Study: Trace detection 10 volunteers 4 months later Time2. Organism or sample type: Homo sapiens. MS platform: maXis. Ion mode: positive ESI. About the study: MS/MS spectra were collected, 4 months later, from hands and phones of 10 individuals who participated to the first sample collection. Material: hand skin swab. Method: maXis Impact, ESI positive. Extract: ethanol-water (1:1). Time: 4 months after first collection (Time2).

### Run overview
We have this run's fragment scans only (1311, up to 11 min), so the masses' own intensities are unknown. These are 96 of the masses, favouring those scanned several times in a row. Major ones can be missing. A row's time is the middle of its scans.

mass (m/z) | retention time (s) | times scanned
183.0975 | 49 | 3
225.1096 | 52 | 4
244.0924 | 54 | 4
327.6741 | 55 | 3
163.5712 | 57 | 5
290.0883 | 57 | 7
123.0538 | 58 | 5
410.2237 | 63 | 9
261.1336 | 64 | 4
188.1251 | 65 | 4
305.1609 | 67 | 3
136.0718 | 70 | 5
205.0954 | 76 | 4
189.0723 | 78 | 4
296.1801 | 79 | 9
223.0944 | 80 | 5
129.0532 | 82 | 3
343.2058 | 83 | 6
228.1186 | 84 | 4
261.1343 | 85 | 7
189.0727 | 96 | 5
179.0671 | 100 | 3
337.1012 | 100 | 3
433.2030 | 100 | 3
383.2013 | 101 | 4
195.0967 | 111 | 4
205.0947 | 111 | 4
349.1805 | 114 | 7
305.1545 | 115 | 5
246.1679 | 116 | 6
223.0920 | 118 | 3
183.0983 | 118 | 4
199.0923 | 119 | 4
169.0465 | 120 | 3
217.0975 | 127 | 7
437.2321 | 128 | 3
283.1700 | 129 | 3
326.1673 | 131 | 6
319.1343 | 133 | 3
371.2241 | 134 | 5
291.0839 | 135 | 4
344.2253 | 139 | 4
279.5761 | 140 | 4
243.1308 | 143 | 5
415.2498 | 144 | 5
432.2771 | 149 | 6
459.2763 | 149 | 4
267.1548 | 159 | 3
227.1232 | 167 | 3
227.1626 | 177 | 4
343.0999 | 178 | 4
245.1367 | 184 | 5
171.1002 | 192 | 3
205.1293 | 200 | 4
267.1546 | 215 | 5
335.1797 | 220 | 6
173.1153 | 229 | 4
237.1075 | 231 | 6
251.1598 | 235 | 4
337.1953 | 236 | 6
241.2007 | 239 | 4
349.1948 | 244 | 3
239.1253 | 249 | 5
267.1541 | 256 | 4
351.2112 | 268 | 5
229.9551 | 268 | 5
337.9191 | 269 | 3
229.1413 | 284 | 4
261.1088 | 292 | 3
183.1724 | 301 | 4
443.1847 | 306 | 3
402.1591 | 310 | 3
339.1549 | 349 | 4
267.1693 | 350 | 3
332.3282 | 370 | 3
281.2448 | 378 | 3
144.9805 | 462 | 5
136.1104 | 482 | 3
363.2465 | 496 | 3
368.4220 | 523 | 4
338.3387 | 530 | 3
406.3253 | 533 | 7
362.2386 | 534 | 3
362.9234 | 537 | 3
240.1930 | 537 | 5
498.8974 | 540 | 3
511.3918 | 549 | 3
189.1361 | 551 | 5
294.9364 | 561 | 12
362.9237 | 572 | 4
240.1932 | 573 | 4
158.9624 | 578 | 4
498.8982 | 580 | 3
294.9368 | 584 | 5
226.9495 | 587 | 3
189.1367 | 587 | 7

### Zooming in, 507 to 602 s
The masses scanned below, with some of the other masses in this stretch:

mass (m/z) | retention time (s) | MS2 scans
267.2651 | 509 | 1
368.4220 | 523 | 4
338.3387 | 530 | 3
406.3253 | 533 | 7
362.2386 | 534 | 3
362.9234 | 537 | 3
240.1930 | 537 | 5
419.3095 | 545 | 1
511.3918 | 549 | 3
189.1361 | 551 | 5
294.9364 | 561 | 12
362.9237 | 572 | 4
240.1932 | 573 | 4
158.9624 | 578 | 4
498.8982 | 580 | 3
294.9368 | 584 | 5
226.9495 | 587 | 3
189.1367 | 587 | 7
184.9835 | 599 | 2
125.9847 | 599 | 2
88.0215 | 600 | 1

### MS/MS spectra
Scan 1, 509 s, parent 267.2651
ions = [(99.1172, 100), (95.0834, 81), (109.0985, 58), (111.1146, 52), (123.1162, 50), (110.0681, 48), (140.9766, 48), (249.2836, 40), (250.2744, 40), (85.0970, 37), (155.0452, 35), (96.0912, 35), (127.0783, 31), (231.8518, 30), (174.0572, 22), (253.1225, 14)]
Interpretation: Ion formula probably C18H35O+. A better scan would help confirm this. Much of the strong signal is not assigned to this ion.

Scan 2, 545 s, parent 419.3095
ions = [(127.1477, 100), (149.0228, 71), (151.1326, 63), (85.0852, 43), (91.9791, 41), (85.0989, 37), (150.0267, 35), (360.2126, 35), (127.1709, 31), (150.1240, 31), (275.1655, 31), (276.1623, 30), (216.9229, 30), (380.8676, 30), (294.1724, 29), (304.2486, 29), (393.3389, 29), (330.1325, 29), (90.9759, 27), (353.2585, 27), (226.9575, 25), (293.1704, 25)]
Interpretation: Ion formula probably C26H43O4+. A better scan would help confirm this. Much of the strong signal is not assigned to this ion.

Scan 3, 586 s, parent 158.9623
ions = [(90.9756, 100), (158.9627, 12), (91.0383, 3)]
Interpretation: Reads as salt cluster ion. A better scan would help confirm this. (p = 0.60)

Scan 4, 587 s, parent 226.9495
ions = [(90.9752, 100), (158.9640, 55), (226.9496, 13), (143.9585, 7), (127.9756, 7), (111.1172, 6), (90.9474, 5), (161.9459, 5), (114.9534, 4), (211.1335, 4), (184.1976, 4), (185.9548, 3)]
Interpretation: Reads as salt cluster ion. (p = 0.80)

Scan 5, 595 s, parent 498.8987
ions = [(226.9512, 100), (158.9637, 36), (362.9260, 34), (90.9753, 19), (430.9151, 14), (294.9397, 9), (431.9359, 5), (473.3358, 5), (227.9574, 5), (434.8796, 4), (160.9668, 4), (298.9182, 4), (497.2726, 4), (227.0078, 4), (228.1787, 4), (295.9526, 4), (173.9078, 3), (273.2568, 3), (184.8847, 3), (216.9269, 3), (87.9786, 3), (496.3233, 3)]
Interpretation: Reads as salt cluster ion. (p = 0.80)

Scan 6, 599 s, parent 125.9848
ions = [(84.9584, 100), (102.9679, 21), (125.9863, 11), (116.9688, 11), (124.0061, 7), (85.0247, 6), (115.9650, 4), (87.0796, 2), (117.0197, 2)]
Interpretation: Reads as inorganic or metal-containing ion. (p = 0.80)

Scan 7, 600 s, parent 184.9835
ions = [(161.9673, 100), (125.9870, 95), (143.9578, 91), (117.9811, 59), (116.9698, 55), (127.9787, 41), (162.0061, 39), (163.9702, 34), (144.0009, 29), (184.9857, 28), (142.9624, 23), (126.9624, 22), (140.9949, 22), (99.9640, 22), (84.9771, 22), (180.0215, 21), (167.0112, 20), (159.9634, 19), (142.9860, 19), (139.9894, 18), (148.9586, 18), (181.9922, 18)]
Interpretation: Reads as inorganic or metal-containing ion. A better scan would help confirm this. (p = 0.76)

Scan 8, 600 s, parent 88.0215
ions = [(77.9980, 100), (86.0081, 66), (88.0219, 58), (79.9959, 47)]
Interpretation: Ion formula C3H6NS+; adduct and structure open. A better scan would help confirm this.

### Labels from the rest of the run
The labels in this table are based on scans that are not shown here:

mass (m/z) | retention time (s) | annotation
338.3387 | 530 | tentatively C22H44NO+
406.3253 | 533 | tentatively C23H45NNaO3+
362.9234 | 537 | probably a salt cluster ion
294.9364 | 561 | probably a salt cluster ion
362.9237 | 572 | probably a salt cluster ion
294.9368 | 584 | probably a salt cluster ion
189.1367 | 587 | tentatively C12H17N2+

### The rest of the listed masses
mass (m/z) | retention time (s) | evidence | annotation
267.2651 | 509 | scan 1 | tentatively C18H35O+ (the spectrum may be mixed)
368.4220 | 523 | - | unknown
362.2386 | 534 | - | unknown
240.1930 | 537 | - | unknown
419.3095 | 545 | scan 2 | tentatively C26H43O4+ (the spectrum may be mixed)
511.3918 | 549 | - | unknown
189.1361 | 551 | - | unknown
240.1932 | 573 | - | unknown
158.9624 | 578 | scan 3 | probably a salt cluster ion
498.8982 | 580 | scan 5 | probably a salt cluster ion
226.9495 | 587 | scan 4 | probably a salt cluster ion
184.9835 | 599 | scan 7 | probably an inorganic or metal-containing ion
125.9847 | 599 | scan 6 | probably an inorganic or metal-containing ion
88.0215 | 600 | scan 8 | probably C3H6NS+